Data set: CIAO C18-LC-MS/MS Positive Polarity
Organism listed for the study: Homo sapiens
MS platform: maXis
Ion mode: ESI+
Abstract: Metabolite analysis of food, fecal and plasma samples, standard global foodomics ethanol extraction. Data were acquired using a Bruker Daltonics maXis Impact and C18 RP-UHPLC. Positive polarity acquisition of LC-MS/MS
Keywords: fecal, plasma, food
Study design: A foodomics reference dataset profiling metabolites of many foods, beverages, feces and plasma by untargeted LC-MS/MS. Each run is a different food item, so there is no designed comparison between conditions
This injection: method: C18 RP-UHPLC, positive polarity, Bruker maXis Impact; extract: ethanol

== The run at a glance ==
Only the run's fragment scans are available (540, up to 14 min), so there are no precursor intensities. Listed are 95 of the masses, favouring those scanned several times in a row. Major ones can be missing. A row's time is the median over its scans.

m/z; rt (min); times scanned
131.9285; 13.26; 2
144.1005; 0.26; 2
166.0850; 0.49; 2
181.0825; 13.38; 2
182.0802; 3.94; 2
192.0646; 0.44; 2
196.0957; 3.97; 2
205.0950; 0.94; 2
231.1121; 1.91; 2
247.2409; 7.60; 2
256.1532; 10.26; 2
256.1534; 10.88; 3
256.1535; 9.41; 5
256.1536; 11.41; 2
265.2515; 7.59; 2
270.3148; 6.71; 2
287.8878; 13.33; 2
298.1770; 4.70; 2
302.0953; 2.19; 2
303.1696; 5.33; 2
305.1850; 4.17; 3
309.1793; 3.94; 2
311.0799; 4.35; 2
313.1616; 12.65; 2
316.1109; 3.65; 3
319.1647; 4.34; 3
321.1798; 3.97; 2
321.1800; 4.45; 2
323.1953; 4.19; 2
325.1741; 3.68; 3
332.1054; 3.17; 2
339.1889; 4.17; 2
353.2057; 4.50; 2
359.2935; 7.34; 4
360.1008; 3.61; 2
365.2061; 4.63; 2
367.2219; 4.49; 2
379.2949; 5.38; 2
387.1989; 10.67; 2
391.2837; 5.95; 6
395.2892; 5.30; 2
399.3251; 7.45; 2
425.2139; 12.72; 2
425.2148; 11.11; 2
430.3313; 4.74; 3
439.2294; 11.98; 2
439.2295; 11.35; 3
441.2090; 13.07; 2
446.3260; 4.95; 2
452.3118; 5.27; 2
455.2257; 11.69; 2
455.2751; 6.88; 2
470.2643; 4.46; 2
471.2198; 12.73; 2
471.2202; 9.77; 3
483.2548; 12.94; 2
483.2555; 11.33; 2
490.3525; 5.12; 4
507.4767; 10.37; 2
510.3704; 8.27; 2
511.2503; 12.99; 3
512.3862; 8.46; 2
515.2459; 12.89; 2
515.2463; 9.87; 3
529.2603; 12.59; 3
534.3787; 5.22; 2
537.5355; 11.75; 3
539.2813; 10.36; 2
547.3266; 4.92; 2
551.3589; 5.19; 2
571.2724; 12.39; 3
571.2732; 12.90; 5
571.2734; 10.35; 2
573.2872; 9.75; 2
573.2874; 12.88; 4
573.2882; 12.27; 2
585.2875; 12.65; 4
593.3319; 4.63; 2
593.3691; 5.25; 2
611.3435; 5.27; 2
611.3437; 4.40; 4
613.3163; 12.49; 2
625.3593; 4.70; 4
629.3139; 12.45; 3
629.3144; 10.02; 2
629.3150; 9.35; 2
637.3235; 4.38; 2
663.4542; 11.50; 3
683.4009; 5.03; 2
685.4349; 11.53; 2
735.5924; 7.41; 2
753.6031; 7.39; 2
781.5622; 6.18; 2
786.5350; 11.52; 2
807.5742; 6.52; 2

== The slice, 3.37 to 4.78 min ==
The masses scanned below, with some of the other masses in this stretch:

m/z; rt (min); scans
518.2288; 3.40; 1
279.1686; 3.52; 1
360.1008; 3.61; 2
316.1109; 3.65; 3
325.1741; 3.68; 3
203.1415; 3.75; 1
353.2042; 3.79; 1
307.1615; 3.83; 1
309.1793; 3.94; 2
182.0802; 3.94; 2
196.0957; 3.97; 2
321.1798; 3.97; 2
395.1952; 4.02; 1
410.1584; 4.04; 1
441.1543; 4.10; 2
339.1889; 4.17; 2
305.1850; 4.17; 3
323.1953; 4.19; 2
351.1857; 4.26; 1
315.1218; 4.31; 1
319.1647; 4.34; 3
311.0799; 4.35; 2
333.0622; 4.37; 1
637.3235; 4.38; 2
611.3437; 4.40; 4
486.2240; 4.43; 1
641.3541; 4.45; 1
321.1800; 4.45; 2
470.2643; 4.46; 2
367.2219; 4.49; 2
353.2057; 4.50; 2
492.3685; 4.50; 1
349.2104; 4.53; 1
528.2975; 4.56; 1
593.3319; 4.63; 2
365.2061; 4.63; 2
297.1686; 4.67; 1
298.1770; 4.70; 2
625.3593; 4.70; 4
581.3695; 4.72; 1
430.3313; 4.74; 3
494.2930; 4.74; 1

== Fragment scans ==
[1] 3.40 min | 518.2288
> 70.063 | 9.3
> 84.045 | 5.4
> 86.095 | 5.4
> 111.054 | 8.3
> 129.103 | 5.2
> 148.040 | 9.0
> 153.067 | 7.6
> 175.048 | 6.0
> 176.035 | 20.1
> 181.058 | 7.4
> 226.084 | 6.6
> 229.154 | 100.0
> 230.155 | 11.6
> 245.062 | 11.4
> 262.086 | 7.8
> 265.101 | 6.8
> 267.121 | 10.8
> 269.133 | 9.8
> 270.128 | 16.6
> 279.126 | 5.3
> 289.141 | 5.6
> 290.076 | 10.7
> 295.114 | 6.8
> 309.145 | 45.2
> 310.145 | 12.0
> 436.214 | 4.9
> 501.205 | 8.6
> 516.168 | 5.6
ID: Small ions: 86.095 C5H12N+, 84.045 C4H6NO+, 70.063 C4H8N+. Tentative formulas, best first: C26H36N3O6S+, score 0.24. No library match.

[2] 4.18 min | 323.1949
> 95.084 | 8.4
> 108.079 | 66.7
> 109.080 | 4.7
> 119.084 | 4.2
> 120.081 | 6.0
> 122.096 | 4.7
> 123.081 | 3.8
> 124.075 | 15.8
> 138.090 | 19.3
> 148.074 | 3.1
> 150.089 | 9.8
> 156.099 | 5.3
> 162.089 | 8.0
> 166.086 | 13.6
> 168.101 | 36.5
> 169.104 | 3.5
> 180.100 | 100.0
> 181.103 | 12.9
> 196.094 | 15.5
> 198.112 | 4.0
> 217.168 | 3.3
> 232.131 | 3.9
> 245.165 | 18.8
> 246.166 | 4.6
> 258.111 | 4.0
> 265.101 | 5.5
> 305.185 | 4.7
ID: Tentative composition C17H27N2O4+. Estimated probability 0.64.
Peak assignments:
305.185: C17H25N2O3+ (loss of H2O)
198.112: C10H16NO3+
196.094: C10H14NO3+
180.100: C10H14NO2+
168.101: C9H14NO2+
162.089: C10H12NO+
156.099: C8H14NO2+
150.089: C9H12NO+
138.090: C8H12NO+
124.075: C7H10NO+
122.096: C8H12N+
120.081: C8H10N+
119.084: C9H11+
108.079: C7H10N+
95.084: C7H11+

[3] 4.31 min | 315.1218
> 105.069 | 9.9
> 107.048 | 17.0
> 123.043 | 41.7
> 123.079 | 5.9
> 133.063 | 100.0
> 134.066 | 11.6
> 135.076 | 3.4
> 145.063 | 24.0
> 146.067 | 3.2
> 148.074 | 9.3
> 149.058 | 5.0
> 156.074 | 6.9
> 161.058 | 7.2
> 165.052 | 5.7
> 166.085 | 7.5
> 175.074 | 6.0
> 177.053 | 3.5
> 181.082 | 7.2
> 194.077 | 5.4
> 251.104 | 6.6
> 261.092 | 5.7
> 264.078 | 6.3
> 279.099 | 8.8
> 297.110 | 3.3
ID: Likely formula C18H18O5 ([M+H]+, ion C18H19O5+). Estimated probability 0.94. Class: Furanoid lignans.
Ranked candidates for C18H18O5 [M+H]+:
5-Hydroxyenterolactone, O=C1OCC(Cc2cccc(O)c2)C1Cc1cc(O)cc(O)c1 0.26
4'-Hydroxyenterolactone, O=C1OCC(Cc2ccc(O)c(O)c2)C1Cc1cccc(O)c1 0.10
4-Hydroxyenterolactone, O=C1OCC(Cc2cccc(O)c2)C1Cc1ccc(O)c(O)c1 0.08
6'-Hydroxyenterolactone, O=C1OCC(Cc2cc(O)ccc2O)C1Cc1cccc(O)c1 0.04
6-Hydroxyenterolactone, O=C1OCC(Cc2cccc(O)c2)C1Cc1cc(O)ccc1O 0.04
something else 0.48
Peak assignments:
279.099: C18H15O3+ (loss of 2 H2O)
251.104: C17H15O2+ (loss of CH2O2 + H2O)
175.074: C11H11O2+
165.052: C9H9O3+
161.058: C10H9O2+
149.058: C9H9O2+
145.063: C10H9O+
133.063: C9H9O+
107.048: C7H7O+
105.069: C8H9+

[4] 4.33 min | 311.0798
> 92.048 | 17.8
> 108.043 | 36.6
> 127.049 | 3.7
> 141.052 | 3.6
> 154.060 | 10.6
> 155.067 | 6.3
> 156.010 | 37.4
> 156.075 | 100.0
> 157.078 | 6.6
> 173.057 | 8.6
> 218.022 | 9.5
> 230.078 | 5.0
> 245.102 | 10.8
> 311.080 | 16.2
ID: [M+H]+ of C12H14N4O4S, probably Sulfadimethoxine, COc1cc(NS(=O)(=O)c2ccc(N)cc2)nc(OC)n1. Estimated probability 0.79. Class: Benzene and substituted derivatives.
Ranked candidates for C12H14N4O4S [M+H]+:
Sulfadimethoxine, COc1cc(NS(=O)(=O)c2ccc(N)cc2)nc(OC)n1 0.79
sulphamoprine, COc1cc(OC)nc(NS(=O)(=O)c2ccc(N)cc2)n1 0.09
Sulfadoxine, COc1ncnc(NS(=O)(=O)c2ccc(N)cc2)c1OC 0.05
something else 0.07
Peak assignments:
311.080: C12H15N4O4S+ precursor
245.102: C12H13N4O2+ (loss of H2O2S)
218.022: C6H8N3O4S+ from *S(=O)(=O)Nc1cc(OC)nc(OC)n1
156.075: C6H10N3O2+ from *Nc1cc(OC)nc(OC)n1
156.010: C6H6NO2S+ from *S(=O)(=O)c1ccc(N)cc1
154.060: C6H8N3O2+ from *Nc1cc(OC)nc(OC)n1
108.043: C6H6NO+
92.048: C6H6N+ from *c1ccc(N)cc1

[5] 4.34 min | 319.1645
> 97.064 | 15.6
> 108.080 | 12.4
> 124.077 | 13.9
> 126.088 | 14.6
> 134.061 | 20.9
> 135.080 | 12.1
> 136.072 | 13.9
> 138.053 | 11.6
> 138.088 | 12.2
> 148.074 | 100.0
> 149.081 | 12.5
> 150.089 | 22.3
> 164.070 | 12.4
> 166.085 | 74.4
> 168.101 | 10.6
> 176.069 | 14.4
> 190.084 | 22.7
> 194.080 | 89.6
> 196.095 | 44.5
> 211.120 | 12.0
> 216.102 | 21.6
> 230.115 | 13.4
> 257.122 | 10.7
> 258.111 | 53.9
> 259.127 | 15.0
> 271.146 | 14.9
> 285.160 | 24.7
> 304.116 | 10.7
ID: Likely formula C17H22N2O4 ([M+H]+, ion C17H23N2O4+). Estimated probability 0.80.
Ranked candidates for C17H22N2O4 [M+H]+:
CCc1c(Cc2[nH]c(C(=O)O)c(C)c2CC)[nH]c(C(=O)O)c1C 0.15
something else 0.85
Peak assignments:
258.111: C15H16NO3+ (loss of C2H7NO)
230.115: C14H16NO2+ (loss of C3H7NO2)
211.120: C14H15N2+
196.095: C10H14NO3+
194.080: C10H12NO3+
190.084: C11H12NO2+
176.069: C10H10NO2+
168.101: C9H14NO2+
166.085: C9H12NO2+
164.070: C9H10NO2+
150.089: C9H12NO+
148.074: C9H10NO+
138.053: C7H8NO2+
135.080: C9H11O+
108.080: C7H10N+
97.064: C6H9O+

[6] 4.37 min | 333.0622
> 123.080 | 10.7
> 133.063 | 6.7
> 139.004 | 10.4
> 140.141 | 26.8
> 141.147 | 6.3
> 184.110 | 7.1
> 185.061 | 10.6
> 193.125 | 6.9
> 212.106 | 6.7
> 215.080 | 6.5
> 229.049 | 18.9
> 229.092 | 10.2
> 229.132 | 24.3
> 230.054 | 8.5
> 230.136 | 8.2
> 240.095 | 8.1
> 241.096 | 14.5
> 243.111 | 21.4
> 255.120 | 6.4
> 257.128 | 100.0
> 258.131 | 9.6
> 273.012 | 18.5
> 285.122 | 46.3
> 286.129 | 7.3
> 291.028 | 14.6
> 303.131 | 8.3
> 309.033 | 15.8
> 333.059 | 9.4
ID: Appears at about the same time as scan 4, and together they fit one molecule, C12H14N4O4S, as [M+H]+ there and [M+Na]+ here. That would make the ion C12H14N4NaO4S+.

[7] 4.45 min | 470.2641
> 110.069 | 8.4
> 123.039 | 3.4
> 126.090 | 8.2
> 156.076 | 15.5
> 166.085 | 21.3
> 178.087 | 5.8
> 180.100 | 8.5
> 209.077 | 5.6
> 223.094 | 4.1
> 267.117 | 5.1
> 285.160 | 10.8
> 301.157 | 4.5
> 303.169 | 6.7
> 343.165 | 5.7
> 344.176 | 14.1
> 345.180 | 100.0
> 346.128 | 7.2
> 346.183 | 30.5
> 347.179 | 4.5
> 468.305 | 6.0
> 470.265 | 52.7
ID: Tentative formulas, best first: C26H36N3O5+, score 0.20. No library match.

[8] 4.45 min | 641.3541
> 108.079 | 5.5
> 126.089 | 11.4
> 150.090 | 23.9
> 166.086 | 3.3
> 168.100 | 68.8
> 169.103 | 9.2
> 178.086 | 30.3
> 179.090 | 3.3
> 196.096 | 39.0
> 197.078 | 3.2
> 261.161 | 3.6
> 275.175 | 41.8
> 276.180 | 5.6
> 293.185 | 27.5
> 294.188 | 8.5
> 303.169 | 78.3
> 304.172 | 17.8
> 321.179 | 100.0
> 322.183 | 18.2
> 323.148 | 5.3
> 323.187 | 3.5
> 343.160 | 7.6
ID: Tentative composition C34H49N4O8+. Another ion of the same compound would help confirm this. Estimated probability 0.84.
Peak assignments:
196.096: C10H14NO3+
178.086: C10H12NO2+
168.100: C9H14NO2+
150.090: C9H12NO+
126.089: C7H12NO+
108.079: C7H10N+

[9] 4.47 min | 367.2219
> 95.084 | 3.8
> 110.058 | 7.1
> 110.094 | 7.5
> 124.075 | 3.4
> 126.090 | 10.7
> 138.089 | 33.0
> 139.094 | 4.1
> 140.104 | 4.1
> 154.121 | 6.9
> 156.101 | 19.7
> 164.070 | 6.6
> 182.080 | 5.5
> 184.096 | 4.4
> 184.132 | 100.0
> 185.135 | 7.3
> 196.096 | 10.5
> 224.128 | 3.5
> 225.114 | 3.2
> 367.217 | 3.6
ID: Likely formula C19H30N2O5 ([M+H]+, ion C19H31N2O5+). This scan alone may not settle the call. Estimated probability 0.89.
Peak assignments:
367.217: C19H31N2O5+ precursor
196.096: C10H14NO3+
184.132: C10H18NO2+
184.096: C9H14NO3+
182.080: C9H12NO3+
164.070: C9H10NO2+
156.101: C8H14NO2+
154.121: C9H16NO+
140.104: C8H14NO+
138.089: C8H12NO+
126.090: C7H12NO+
110.094: C7H12N+
110.058: C6H8NO+

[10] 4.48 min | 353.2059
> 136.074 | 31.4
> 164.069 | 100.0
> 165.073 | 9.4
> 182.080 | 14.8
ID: Tentative composition C18H29N2O5+. Estimated probability 0.71.
Peak assignments:
182.080: C9H12NO3+
164.069: C9H10NO2+
136.074: C8H10NO+

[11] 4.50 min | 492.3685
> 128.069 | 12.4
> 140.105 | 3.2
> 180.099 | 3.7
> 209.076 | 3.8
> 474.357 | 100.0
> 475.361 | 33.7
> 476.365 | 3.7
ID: Likely formula C29H49NO5 ([M+H]+, ion C29H50NO5+).

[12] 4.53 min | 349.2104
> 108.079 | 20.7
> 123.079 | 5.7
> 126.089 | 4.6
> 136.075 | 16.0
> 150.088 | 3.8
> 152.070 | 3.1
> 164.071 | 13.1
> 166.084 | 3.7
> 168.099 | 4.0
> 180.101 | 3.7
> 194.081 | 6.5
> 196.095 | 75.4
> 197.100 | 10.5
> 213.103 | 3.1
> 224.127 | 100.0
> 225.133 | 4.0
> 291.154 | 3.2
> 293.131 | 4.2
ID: Tentative formulas, best first: C19H29N2O4+, score 0.24. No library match.

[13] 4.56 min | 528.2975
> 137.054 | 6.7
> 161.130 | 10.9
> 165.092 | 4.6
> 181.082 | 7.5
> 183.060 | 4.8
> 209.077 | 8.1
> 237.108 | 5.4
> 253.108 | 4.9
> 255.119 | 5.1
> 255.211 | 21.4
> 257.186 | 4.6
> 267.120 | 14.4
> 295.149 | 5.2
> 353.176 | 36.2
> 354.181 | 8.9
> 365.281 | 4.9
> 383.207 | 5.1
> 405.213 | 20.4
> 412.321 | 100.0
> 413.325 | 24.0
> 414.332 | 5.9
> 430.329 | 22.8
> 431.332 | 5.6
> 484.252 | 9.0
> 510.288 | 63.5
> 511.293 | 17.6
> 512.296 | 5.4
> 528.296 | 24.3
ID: Likely formula C27H45NO7S ([M+H]+, ion C27H46NO7S+). Estimated probability 0.87. Class: Steroids and steroid derivatives.
Peak assignments:
528.296: C27H46NO7S+ precursor
510.288: C27H44NO6S+ (loss of H2O)
430.329: C27H44NO3+ (loss of H2O4S)
412.321: C24H46NO2S+
383.207: C17H35O7S+
353.176: C19H29O4S+
295.149: C16H23O5+
267.120: C14H19O5+
257.186: C18H25O+
255.211: C16H31S+
253.108: C10H21O5S+
165.092: C7H17O2S+
161.130: C12H17+

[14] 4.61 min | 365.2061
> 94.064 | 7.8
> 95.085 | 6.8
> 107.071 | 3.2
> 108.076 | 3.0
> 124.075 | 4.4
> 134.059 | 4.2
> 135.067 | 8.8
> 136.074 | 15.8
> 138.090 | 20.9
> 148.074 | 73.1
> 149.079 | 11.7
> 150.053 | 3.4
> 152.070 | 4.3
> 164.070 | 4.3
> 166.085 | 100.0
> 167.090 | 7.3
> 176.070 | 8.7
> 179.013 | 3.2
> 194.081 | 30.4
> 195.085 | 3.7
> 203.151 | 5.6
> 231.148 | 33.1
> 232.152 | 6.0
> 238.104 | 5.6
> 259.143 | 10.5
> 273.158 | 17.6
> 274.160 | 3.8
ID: Tentative composition C19H29N2O5+. Estimated probability 0.75.
Peak assignments:
273.158: C16H21N2O2+ (loss of C3H8O3)
259.143: C15H19N2O2+
238.104: C12H16NO4+
231.148: C14H19N2O+
203.151: C13H19N2+
194.081: C10H12NO3+
176.070: C10H10NO2+
166.085: C9H12NO2+
164.070: C9H10NO2+
152.070: C8H10NO2+
148.074: C9H10NO+
138.090: C8H12NO+
136.074: C8H10NO+
134.059: C8H8NO+
124.075: C7H10NO+
95.085: C7H11+
94.064: C6H8N+

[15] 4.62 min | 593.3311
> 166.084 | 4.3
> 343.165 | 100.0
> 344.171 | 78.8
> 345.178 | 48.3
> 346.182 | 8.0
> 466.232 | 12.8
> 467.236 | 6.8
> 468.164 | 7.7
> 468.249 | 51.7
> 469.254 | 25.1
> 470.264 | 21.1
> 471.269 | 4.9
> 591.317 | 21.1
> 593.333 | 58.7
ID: Likely formula C33H44N4O6 ([M+H]+, ion C33H45N4O6+). Estimated probability 0.87. Class: Tetrapyrroles and derivatives.
Ranked candidates for C33H44N4O6 [M+H]+:
CCC1=C(C)C(=O)NC1CC1=NC(=Cc2[nH]c(CC3NC(=O)C(CC)C3C)c(C)c2CCC(=O)O)C(CCC(=O)O)=C1C (in silico) 0.12
CCC=C(C)C(Cc1[nH]c(C=C2N=C(CC3NC(=O)C(C)=C3CC)C(C)=C2CCC(=O)O)c(CCC(=O)O)c1C)NC=O 0.04
something else 0.84
Peak assignments:
593.333: C33H45N4O6+ precursor
467.236: C28H35O6+
345.178: C19H25N2O4+
344.171: C22H22N3O+
166.084: C9H12NO2+

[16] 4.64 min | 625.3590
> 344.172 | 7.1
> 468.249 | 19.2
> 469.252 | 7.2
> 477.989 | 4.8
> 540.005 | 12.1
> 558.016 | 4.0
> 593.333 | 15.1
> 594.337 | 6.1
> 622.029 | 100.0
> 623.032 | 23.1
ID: Ion formula C34H49N4O7+; adduct and structure open. This scan alone may not settle the call. Much of the strong signal is not assigned to this ion.

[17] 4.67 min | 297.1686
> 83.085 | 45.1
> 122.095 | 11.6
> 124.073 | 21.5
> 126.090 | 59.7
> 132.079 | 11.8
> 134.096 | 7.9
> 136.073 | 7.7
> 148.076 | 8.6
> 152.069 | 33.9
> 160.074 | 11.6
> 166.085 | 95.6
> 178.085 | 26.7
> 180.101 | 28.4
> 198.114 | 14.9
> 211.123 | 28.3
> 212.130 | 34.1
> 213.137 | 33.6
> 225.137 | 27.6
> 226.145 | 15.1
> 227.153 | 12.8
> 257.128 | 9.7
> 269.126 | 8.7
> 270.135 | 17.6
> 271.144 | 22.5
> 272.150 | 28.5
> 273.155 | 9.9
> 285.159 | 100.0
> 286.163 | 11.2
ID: Small ions: 134.096 C9H12N+, 122.095 C8H12N+, 83.085 C6H11+. No formula scored well. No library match.

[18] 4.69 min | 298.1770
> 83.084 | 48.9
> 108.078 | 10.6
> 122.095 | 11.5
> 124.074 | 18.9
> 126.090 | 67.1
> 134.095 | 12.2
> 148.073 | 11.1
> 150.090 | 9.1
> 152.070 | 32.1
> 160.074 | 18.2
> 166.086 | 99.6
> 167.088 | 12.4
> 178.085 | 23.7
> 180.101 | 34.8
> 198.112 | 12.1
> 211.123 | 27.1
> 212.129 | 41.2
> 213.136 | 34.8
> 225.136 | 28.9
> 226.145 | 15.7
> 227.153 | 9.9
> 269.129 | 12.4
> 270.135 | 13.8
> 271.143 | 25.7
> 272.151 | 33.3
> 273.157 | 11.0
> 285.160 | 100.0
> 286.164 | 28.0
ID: Small ions: 134.095 C9H12N+, 83.084 C6H11+. No formula scored well. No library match.

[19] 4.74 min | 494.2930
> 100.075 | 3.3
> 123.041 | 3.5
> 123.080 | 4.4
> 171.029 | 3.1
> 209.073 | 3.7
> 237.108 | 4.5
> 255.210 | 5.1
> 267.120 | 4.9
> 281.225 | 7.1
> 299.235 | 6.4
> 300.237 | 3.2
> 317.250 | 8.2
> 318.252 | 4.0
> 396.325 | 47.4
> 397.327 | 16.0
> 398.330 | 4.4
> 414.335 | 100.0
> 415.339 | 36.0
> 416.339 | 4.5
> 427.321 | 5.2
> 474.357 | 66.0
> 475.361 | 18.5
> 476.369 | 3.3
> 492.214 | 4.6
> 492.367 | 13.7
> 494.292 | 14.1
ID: Tentative composition C27H44NO5S+. This scan alone may not settle the call. Estimated probability 0.78.
Peak assignments:
494.292: C27H44NO5S+ precursor
414.335: C27H44NO2+ (loss of SO3)
396.325: C27H42NO+ (loss of H2O4S)
317.250: C18H37O2S+

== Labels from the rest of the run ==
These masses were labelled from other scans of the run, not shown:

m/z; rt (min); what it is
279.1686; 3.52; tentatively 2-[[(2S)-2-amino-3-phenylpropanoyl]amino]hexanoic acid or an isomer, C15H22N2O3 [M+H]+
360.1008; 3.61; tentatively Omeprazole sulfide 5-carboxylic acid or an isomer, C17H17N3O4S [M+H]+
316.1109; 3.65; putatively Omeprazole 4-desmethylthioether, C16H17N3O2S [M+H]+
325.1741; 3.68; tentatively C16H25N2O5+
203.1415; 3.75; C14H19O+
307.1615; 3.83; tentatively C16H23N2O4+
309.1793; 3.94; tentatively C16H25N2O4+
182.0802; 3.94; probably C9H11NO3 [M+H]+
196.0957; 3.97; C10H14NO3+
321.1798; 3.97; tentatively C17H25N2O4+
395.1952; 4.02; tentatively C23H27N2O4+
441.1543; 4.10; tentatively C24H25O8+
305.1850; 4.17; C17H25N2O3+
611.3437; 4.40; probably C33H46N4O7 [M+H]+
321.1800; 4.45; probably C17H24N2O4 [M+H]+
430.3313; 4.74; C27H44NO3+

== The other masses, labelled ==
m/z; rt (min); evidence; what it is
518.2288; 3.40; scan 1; unlabelled
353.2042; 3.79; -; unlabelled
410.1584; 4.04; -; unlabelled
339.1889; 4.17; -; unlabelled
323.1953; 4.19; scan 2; tentatively C17H27N2O4+
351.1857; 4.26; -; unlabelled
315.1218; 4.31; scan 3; probably C18H18O5 [M+H]+
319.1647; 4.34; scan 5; probably C17H22N2O4 [M+H]+
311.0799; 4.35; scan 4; likely Sulfadimethoxine, C12H14N4O4S [M+H]+, often an added standard
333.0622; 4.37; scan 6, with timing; probably [M+Na]+ of the molecule that gives 311.0799 (likely Sulfadimethoxine), often an added standard
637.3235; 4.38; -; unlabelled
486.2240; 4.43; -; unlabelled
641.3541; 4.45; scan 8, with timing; probably [2M+H]+ of the molecule that gives 321.1800 (C17H24N2O4)
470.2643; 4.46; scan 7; unlabelled
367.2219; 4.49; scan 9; probably C19H30N2O5 [M+H]+
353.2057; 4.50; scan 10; tentatively C18H29N2O5+
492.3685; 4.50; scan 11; probably C29H49NO5 [M+H]+
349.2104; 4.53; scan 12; unlabelled
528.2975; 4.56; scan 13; probably C27H45NO7S [M+H]+
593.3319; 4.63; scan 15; probably C33H44N4O6 [M+H]+
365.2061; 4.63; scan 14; tentatively C19H29N2O5+
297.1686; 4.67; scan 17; unlabelled
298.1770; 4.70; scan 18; unlabelled
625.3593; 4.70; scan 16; probably C34H49N4O7+ (the spectrum may be mixed)
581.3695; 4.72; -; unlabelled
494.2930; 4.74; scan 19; tentatively C27H44NO5S+

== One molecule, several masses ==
- At 4.35 min, 2 masses probably come from one molecule, likely Sulfadimethoxine (C12H14N4O4S), often an added standard: 311.0799 [M+H]+ and 333.0622 [M+Na]+.
- At 4.45 min, 2 masses probably come from one molecule, C17H24N2O4: 321.1800 [M+H]+ and 641.3541 [2M+H]+.